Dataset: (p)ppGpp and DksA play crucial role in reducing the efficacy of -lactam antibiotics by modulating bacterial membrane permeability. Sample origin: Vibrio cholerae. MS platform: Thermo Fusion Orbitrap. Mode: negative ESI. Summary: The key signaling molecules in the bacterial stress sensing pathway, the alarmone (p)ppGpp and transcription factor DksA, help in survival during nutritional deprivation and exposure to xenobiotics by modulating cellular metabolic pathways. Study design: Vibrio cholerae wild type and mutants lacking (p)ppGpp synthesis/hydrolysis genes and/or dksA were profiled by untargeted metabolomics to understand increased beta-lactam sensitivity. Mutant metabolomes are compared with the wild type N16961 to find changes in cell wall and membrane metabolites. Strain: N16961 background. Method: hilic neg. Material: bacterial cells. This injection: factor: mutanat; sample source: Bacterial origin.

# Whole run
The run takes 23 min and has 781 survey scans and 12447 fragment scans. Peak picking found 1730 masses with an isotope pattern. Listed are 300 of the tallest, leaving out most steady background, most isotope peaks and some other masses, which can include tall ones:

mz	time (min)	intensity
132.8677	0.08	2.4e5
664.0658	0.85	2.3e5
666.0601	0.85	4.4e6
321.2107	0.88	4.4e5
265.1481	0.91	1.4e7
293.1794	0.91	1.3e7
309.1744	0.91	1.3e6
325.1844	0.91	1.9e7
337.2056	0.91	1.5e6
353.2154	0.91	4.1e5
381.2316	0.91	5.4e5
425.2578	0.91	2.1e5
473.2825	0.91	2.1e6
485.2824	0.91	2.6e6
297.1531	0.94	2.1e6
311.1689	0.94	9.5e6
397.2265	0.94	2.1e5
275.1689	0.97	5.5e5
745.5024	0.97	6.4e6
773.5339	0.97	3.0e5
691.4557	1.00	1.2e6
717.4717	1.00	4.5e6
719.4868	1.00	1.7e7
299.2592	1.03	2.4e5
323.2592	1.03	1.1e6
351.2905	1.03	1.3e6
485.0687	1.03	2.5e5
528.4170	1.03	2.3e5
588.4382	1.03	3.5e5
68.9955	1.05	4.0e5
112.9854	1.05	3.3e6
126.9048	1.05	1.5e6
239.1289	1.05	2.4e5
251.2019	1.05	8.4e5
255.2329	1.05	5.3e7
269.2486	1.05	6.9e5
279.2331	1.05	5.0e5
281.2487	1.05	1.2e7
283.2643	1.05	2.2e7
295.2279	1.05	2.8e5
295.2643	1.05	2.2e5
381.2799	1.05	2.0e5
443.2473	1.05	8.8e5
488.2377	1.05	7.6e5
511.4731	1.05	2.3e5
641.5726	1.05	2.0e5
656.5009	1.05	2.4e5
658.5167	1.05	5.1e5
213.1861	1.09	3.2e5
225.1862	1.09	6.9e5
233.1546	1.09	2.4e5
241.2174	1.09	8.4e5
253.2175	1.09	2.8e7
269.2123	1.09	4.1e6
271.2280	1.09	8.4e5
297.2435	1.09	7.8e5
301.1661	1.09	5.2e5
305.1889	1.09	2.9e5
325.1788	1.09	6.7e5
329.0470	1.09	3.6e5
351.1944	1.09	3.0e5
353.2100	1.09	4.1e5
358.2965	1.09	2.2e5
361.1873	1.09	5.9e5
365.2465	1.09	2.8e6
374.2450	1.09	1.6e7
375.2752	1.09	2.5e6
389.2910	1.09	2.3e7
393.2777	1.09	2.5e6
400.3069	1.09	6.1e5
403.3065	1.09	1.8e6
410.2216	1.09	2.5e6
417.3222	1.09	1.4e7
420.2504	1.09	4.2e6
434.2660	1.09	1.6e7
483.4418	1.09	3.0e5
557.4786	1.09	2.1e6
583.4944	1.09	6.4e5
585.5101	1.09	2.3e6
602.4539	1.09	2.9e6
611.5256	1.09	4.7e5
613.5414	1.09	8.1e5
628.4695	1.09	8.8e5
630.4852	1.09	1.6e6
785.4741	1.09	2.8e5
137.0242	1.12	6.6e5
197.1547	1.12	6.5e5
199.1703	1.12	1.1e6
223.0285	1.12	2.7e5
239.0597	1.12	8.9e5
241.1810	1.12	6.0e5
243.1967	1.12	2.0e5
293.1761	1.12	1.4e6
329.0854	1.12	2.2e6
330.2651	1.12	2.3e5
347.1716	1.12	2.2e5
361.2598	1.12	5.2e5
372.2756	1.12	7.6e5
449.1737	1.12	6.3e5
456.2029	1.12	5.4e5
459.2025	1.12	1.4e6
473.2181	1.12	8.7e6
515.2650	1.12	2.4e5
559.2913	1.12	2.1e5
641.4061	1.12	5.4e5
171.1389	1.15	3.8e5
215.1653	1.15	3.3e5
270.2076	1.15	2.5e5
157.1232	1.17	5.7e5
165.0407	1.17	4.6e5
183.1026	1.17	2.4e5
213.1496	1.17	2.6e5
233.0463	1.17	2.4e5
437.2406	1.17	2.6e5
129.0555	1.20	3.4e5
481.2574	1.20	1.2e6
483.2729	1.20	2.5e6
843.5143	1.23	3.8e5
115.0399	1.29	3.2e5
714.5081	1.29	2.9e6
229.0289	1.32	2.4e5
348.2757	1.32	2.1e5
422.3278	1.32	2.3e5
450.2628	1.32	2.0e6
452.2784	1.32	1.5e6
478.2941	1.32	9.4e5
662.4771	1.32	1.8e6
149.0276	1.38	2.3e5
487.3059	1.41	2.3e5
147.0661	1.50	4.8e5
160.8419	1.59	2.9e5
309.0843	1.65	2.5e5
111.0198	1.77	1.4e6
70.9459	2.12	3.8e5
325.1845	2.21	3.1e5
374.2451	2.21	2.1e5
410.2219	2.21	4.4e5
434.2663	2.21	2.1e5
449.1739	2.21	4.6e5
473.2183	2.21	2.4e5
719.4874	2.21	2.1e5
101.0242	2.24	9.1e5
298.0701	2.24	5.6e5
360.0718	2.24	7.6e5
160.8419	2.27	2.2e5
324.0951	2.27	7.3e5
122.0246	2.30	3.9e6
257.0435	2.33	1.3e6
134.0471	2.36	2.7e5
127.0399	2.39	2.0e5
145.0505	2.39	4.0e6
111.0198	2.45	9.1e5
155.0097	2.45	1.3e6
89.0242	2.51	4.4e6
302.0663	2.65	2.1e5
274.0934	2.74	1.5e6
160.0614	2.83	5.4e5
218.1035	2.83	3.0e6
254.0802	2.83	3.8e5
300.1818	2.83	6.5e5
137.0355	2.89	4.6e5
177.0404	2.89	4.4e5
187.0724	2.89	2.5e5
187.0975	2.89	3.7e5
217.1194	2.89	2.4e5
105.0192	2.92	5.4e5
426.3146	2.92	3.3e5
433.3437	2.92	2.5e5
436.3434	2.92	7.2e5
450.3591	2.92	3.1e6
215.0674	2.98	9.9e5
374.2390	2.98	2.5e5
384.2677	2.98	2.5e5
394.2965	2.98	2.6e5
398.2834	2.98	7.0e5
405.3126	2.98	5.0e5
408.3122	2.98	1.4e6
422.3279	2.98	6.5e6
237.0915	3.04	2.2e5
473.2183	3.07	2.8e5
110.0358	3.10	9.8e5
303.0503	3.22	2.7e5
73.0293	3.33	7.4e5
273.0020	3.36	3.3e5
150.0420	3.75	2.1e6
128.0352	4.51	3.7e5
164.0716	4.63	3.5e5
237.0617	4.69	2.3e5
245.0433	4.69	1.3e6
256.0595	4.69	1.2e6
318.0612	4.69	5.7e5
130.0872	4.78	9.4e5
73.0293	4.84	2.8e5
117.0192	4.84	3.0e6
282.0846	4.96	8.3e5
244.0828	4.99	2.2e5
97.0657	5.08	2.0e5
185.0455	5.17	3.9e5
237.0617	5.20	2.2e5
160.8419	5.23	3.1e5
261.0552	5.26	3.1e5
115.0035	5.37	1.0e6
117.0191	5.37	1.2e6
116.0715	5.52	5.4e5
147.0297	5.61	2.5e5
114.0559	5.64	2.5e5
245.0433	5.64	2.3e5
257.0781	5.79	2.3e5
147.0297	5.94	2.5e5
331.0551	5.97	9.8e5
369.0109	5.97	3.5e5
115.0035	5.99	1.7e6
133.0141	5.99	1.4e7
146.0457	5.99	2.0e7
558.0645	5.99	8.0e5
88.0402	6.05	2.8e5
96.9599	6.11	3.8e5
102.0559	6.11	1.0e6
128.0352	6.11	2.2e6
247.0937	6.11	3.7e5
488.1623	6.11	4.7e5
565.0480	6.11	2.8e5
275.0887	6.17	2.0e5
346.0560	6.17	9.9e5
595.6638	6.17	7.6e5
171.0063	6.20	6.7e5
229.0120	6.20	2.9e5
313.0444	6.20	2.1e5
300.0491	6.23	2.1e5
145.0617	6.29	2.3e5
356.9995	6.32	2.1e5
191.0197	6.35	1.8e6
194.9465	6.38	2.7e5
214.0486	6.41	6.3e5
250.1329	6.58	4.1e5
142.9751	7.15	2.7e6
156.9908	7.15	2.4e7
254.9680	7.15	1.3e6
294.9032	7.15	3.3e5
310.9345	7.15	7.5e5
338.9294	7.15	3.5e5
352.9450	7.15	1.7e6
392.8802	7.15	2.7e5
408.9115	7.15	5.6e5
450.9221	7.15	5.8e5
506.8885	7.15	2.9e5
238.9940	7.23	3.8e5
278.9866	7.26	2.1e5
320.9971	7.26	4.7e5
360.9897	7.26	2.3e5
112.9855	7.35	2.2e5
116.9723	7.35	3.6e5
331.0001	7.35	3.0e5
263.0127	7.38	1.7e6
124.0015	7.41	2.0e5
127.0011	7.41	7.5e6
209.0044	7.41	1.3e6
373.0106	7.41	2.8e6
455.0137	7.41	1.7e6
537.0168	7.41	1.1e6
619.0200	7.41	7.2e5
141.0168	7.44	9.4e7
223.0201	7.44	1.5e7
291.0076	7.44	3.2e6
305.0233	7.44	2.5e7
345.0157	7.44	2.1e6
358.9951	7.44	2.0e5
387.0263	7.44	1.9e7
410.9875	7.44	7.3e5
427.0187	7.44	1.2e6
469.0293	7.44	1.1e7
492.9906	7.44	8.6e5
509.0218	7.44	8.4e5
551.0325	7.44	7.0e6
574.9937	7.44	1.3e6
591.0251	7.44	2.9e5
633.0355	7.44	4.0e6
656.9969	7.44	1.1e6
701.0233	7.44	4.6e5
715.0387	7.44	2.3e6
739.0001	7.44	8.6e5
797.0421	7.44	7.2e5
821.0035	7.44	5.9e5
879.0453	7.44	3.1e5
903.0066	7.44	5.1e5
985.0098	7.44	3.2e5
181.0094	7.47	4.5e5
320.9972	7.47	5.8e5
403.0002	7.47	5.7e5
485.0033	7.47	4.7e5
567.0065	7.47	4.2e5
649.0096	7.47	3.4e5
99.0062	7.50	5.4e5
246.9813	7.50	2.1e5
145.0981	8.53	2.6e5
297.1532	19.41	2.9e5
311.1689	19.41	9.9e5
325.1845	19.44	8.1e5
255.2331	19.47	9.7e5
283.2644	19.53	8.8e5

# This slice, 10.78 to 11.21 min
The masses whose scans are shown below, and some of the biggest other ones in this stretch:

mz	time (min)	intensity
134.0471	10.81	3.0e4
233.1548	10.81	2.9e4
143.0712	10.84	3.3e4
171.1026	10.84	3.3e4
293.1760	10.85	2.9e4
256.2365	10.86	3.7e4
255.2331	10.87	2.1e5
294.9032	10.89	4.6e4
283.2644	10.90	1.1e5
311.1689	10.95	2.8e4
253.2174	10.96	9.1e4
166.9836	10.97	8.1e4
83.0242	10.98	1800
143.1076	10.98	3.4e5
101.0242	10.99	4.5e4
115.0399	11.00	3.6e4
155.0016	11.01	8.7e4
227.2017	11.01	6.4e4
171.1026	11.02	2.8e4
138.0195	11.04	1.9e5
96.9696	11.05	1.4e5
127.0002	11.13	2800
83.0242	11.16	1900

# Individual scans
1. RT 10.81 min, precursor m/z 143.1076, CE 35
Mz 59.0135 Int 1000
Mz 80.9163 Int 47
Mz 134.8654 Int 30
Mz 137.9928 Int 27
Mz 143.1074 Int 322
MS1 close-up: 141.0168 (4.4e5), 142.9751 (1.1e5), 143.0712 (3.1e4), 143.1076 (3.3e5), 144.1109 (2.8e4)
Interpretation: Ion formula C8H15O2-; adduct and structure open. Confidence 0.99.

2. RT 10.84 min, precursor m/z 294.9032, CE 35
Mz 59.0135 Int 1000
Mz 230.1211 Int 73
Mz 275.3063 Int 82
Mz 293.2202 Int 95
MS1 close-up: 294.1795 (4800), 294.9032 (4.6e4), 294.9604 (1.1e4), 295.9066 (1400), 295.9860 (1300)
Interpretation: Likely salt cluster ion: C4H6O8ClK2-. A better scan would help confirm this. Confidence 0.95.

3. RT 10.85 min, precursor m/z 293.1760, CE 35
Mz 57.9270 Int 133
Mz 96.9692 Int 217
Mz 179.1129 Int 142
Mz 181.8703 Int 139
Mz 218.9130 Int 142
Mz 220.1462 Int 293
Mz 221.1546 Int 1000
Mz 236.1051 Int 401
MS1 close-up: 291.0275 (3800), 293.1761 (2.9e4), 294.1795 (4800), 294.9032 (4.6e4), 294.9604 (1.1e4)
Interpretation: Ion formula C17H25O4-; adduct and structure open. Confidence 1.00.

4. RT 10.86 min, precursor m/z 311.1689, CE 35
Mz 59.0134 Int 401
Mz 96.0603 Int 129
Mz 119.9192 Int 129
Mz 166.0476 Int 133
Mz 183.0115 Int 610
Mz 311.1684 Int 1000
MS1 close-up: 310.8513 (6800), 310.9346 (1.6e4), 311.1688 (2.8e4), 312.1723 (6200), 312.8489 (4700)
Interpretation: Tentative composition C17H27O3S-. A better scan would help confirm this. Confidence 0.88.
Ranked candidates for C17H28O3S [M-H]-: 4-undecan-3-ylbenzenesulfonic acid, CCCCCCCCC(CC)c1ccc(S(=O)(=O)O)cc1: 4% | 4-undecylbenzenesulfonic acid, CCCCCCCCCCCc1ccc(S(=O)(=O)O)cc1: 4% | C11-LAS, CCCCCCC(CCCC)c1ccc(S(=O)(=O)O)cc1: 3% | none of these: 89%

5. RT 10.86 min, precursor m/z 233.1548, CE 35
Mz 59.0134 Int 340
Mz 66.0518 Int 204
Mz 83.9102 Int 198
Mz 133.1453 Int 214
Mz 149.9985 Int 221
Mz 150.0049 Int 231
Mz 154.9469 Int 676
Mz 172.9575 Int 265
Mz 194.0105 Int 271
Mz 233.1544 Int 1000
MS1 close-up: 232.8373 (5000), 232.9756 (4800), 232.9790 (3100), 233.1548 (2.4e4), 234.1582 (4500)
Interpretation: Tentative composition C15H21O2-. A better scan would help confirm this. Much of the strong signal is not assigned to this ion.

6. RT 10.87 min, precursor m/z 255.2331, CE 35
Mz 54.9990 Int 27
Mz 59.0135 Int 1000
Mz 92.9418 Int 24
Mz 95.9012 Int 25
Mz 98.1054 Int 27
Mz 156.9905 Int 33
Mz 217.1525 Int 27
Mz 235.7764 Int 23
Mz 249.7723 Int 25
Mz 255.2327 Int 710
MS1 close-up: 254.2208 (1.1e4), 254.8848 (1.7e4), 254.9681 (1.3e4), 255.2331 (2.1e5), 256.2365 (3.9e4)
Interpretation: Ion C16H31O2-, likely [M-H]- of C16H32O2; structure open. Confidence 0.95.
Ranked candidates for C16H32O2 [M-H]-: Tetradecyl acetate, CCCCCCCCCCCCCCOC(C)=O: 15% | tetradecan-2-yl acetate, CCCCCCCCCCCCC(C)OC(C)=O: 3% | none of these: 82%

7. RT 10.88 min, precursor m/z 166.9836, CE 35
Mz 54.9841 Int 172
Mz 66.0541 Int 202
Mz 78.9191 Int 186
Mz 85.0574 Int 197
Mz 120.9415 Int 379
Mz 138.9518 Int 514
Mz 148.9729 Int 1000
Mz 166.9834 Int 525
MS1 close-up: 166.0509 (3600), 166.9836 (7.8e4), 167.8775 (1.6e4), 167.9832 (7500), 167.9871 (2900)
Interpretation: Likely inorganic or metal-containing ion. A better scan would help confirm this. Confidence 0.78.

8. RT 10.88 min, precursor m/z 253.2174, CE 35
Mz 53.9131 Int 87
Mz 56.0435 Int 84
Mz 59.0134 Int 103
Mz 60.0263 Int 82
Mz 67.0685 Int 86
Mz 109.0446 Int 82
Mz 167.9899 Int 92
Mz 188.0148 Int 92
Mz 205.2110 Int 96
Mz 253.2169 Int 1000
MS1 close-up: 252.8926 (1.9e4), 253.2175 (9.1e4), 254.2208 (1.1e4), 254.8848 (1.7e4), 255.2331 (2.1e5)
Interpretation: Tentative composition C16H29O2-.

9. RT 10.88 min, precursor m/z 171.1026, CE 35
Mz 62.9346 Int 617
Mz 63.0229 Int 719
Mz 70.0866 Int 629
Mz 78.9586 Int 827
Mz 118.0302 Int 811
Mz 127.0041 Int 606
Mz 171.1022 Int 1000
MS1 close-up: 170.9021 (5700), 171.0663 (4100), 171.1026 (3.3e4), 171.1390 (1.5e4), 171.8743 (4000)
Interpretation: Tentative composition C9H15O3-. Much of the strong signal is not assigned to this ion.

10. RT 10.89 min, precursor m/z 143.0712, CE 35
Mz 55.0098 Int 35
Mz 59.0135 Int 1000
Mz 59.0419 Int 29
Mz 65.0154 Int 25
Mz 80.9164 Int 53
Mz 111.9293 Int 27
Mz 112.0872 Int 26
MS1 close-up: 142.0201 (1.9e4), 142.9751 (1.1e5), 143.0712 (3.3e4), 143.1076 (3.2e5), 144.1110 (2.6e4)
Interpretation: Ion C7H11O3-, likely [M-H]- of C7H12O3; structure open. Confidence 0.81. The spectrum may be mixed.

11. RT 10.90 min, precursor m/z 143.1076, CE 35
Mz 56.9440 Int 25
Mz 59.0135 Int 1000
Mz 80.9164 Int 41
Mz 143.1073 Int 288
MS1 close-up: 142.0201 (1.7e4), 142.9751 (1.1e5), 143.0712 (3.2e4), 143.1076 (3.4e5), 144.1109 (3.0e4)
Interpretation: Ion formula C8H15O2-; adduct and structure open. Confidence 0.99.

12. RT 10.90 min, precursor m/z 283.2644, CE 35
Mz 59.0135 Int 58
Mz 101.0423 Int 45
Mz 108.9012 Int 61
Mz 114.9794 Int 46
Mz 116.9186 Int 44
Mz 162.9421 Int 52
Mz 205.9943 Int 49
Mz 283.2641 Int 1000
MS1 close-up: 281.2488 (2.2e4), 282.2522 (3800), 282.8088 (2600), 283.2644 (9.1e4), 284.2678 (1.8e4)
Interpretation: Tentative composition C18H35O2-.

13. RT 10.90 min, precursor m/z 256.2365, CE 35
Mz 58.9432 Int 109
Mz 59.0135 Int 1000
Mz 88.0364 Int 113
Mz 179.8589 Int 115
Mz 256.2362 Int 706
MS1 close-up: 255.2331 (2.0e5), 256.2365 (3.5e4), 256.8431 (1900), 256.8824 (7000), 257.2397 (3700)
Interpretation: Ion C16H31O2-, likely [M-H]- of C16H32O2; structure open. The selected precursor is its M+1 isotope peak. Confidence 0.84.

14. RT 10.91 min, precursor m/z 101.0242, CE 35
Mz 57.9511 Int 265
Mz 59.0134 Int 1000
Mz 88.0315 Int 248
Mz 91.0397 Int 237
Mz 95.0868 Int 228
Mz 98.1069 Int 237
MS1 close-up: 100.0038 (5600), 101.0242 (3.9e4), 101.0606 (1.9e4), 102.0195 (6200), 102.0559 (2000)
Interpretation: Precursor loses C2H2O to 59.0134. Ion formula C4H5O3-; adduct and structure open. A better scan would help confirm this. Much of the strong signal is not assigned to this ion.

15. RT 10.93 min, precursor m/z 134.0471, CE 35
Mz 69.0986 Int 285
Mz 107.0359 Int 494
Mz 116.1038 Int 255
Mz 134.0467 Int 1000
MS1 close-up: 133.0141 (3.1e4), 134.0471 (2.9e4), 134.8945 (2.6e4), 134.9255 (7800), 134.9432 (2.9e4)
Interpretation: Precursor loses HCN to 107.0359. Tentative composition C5H4N5-.

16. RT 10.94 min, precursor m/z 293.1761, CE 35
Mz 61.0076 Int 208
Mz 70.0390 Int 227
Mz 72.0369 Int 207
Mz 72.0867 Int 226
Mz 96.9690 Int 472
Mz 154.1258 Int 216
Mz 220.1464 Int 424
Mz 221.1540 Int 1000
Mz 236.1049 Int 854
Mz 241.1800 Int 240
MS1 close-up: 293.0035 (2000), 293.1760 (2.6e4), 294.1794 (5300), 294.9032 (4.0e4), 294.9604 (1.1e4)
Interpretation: Ion formula C17H25O4-; adduct and structure open. Confidence 1.00.

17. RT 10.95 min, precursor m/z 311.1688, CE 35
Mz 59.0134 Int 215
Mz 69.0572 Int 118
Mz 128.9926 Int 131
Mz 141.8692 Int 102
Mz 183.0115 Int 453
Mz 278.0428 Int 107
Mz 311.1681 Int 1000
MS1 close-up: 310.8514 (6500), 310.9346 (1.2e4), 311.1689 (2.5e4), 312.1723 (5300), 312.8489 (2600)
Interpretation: Tentative composition C17H27O3S-. A better scan would help confirm this. Confidence 0.88.
Ranked candidates for C17H28O3S [M-H]-: 4-undecan-3-ylbenzenesulfonic acid, CCCCCCCCC(CC)c1ccc(S(=O)(=O)O)cc1: 4% | 4-undecylbenzenesulfonic acid, CCCCCCCCCCCc1ccc(S(=O)(=O)O)cc1: 4% | C11-LAS, CCCCCCC(CCCC)c1ccc(S(=O)(=O)O)cc1: 3% | none of these: 89%

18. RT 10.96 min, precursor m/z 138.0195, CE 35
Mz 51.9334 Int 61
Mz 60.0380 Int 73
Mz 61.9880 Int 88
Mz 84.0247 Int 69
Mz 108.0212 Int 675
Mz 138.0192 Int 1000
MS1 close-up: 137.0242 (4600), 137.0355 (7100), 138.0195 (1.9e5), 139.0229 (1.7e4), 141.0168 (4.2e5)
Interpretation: Tentative composition C6H4NO3-.

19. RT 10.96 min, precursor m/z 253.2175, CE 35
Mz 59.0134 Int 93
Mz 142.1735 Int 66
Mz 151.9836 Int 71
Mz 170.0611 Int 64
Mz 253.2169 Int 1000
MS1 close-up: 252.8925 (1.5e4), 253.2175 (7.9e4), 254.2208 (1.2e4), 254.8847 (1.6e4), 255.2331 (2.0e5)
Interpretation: Tentative composition C16H29O2-.

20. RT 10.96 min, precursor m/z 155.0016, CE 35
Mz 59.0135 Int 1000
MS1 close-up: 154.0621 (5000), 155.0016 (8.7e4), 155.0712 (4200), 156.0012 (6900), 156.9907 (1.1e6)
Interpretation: Tentative composition C3H7O5S-. The call may need more than this one scan. Confidence 0.79.
Ranked candidates for C3H8O5S [M-H]-: LLQ, O=S(=O)(O)CC(O)CO: 45% | 2,2-dihydroxypropane-1-sulfonic acid, CC(O)(O)CS(=O)(=O)O: 3% | none of these: 52%

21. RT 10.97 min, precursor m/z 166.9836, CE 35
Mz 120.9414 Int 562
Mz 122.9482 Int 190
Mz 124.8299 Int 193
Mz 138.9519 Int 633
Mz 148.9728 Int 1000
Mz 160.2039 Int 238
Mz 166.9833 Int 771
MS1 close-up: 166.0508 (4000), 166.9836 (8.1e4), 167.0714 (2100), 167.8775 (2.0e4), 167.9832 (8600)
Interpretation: Likely inorganic or metal-containing ion. A better scan would help confirm this. Confidence 0.78.

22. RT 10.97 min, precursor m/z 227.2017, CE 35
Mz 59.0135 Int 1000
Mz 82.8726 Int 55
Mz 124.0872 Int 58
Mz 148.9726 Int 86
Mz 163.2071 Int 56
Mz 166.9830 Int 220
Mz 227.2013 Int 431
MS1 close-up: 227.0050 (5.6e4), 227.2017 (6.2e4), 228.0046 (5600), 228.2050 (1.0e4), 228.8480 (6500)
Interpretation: Ion C14H27O2-, likely [M-H]- of C14H28O2; structure open. Confidence 0.94. Likely class: Fatty Acyls.
Ranked candidates for C14H28O2 [M-H]-: Dodecyl acetate, CCCCCCCCCCCCOC(C)=O: 11% | Myristic acid, CCCCCCCCCCCCCC(=O)O: 10% | none of these: 79%

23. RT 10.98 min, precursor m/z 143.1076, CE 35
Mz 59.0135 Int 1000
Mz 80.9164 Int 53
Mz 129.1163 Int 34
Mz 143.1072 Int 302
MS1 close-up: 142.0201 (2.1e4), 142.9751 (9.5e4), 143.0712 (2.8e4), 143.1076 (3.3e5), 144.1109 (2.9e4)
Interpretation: Ion formula C8H15O2-; adduct and structure open. Confidence 0.99.

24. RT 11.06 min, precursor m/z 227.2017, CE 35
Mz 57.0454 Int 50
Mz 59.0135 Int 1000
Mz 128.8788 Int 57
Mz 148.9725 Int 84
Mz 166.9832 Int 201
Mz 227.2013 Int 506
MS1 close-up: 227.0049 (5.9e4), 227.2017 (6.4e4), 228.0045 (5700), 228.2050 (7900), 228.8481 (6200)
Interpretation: Ion C14H27O2-, likely [M-H]- of C14H28O2; structure open. Confidence 0.94. Likely class: Fatty Acyls.
Ranked candidates for C14H28O2 [M-H]-: Dodecyl acetate, CCCCCCCCCCCCOC(C)=O: 11% | Myristic acid, CCCCCCCCCCCCCC(=O)O: 10% | none of these: 79%

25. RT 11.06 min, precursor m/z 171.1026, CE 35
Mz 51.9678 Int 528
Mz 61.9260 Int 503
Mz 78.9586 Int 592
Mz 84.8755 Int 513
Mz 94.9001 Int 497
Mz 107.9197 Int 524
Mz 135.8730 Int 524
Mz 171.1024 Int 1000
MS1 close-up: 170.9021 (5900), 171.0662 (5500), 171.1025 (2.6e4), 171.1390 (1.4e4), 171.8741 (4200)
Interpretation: Tentative composition C9H15O3-. A better scan would help confirm this. Much of the strong signal is not assigned to this ion. The spectrum may be mixed.

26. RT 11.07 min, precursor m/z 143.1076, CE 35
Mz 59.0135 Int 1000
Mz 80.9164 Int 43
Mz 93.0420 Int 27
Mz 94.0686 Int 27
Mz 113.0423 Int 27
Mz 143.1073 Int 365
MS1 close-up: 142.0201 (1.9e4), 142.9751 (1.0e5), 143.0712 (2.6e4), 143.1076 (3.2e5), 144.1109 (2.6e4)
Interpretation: Tentative composition C8H15O2-. Confidence 0.81.

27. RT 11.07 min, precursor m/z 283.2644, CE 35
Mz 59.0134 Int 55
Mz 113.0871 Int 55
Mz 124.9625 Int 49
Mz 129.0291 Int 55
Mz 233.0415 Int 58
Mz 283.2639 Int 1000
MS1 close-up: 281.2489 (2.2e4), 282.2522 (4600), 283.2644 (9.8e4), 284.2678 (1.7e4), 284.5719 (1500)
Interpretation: Tentative composition C18H35O2-.

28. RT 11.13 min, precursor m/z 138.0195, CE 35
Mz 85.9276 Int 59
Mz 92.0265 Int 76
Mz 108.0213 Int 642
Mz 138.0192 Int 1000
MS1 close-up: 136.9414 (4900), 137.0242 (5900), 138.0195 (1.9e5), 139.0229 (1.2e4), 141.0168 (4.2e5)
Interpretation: Ion C6H4NO3-, likely [M-H]- of C6H5NO3; structure open.

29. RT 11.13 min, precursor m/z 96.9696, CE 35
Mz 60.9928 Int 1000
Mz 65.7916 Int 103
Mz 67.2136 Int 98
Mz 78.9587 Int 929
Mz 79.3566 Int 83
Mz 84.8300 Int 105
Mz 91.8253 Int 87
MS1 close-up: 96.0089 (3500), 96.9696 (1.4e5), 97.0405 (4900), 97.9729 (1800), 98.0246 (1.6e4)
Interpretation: Precursor loses H2O to 78.9587, HCl to 60.9928. Tentative composition CH2ClO3-. A better scan would help confirm this. Confidence 0.86.
Ranked candidates: chloromethanetriol, OC(O)(O)Cl as [M-H]-: 21% | Carbonic acid, O=C(O)O as [M+Cl]-: 4% | none of these: 75%

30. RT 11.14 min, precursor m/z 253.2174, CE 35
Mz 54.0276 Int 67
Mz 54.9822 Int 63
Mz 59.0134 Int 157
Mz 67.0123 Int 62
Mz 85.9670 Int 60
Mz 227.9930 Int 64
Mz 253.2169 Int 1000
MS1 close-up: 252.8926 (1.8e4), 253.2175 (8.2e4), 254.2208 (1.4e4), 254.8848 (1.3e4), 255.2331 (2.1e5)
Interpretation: Tentative composition C16H29O2-.

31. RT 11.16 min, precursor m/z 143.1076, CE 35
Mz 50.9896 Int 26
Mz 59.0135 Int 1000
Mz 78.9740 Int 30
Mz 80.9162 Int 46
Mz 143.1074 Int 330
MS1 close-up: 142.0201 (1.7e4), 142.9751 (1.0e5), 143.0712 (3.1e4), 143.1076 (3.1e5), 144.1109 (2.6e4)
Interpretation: Tentative composition C8H15O2-. Confidence 0.84.

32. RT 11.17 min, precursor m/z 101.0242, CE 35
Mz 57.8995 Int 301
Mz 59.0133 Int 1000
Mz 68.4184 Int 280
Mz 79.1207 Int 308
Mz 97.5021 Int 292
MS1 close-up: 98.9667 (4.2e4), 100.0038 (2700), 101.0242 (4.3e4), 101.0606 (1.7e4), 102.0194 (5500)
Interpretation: Precursor loses C2H2O to 59.0133. Ion formula C4H5O3-; adduct and structure open. A better scan would help confirm this. Much of the strong signal is not assigned to this ion.

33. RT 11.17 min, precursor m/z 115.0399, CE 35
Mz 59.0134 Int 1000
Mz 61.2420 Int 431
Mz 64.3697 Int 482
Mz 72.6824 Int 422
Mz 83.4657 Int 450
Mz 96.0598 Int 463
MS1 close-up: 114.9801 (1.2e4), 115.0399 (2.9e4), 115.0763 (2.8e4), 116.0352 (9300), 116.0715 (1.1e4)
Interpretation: Ion formula C5H7O3-; adduct and structure open. A better scan would help confirm this. Much of the strong signal is not assigned to this ion. The spectrum may be mixed.

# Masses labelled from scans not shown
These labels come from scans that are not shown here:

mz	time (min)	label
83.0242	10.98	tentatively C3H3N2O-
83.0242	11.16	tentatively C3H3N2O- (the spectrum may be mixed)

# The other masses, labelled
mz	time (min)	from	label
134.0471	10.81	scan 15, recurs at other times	tentatively C5H4N5- (perhaps background, or a peak's tail)
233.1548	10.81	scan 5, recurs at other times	tentatively C15H21O2- (the spectrum may be mixed) (perhaps background, or a peak's tail)
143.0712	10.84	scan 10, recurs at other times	probably C7H12O3 [M-H]- (the spectrum may be mixed) (perhaps background, or a peak's tail)
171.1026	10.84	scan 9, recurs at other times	tentatively C9H15O3- (the spectrum may be mixed) (perhaps background, or a peak's tail)
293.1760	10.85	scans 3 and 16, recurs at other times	C17H25O4- (perhaps background, or a peak's tail)
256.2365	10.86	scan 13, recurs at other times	perhaps an isotope peak of C16H31O2- (perhaps background, or a peak's tail)
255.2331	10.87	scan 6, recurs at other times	probably C16H32O2 [M-H]- (perhaps background, or a peak's tail)
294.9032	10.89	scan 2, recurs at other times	probably a salt cluster ion (perhaps background, or a peak's tail)
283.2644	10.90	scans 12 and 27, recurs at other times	tentatively C18H35O2- (perhaps background, or a peak's tail)
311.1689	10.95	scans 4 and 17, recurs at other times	tentatively C17H27O3S- (perhaps background, or a peak's tail)
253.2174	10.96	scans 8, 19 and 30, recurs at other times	tentatively C16H29O2- (perhaps background, or a peak's tail)
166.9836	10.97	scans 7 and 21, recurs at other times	probably an inorganic or metal-containing ion (perhaps background, or a peak's tail)
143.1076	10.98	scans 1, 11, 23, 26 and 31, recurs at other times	C8H15O2- (perhaps background, or a peak's tail)
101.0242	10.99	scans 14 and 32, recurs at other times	probably C4H5O3- (the spectrum may be mixed) (perhaps background, or a peak's tail)
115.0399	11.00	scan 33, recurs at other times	probably C5H7O3- (the spectrum may be mixed) (perhaps background, or a peak's tail)
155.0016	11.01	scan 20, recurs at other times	tentatively C3H7O5S- (perhaps background, or a peak's tail)
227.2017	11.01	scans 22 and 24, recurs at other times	probably C14H28O2 [M-H]- (perhaps background, or a peak's tail)
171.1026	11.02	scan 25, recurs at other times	tentatively C9H15O3- (the spectrum may be mixed) (perhaps background, or a peak's tail)
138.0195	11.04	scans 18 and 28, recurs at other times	probably C6H5NO3 [M-H]- (perhaps background, or a peak's tail)
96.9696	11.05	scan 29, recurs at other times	tentatively CH2ClO3- (perhaps background, or a peak's tail)
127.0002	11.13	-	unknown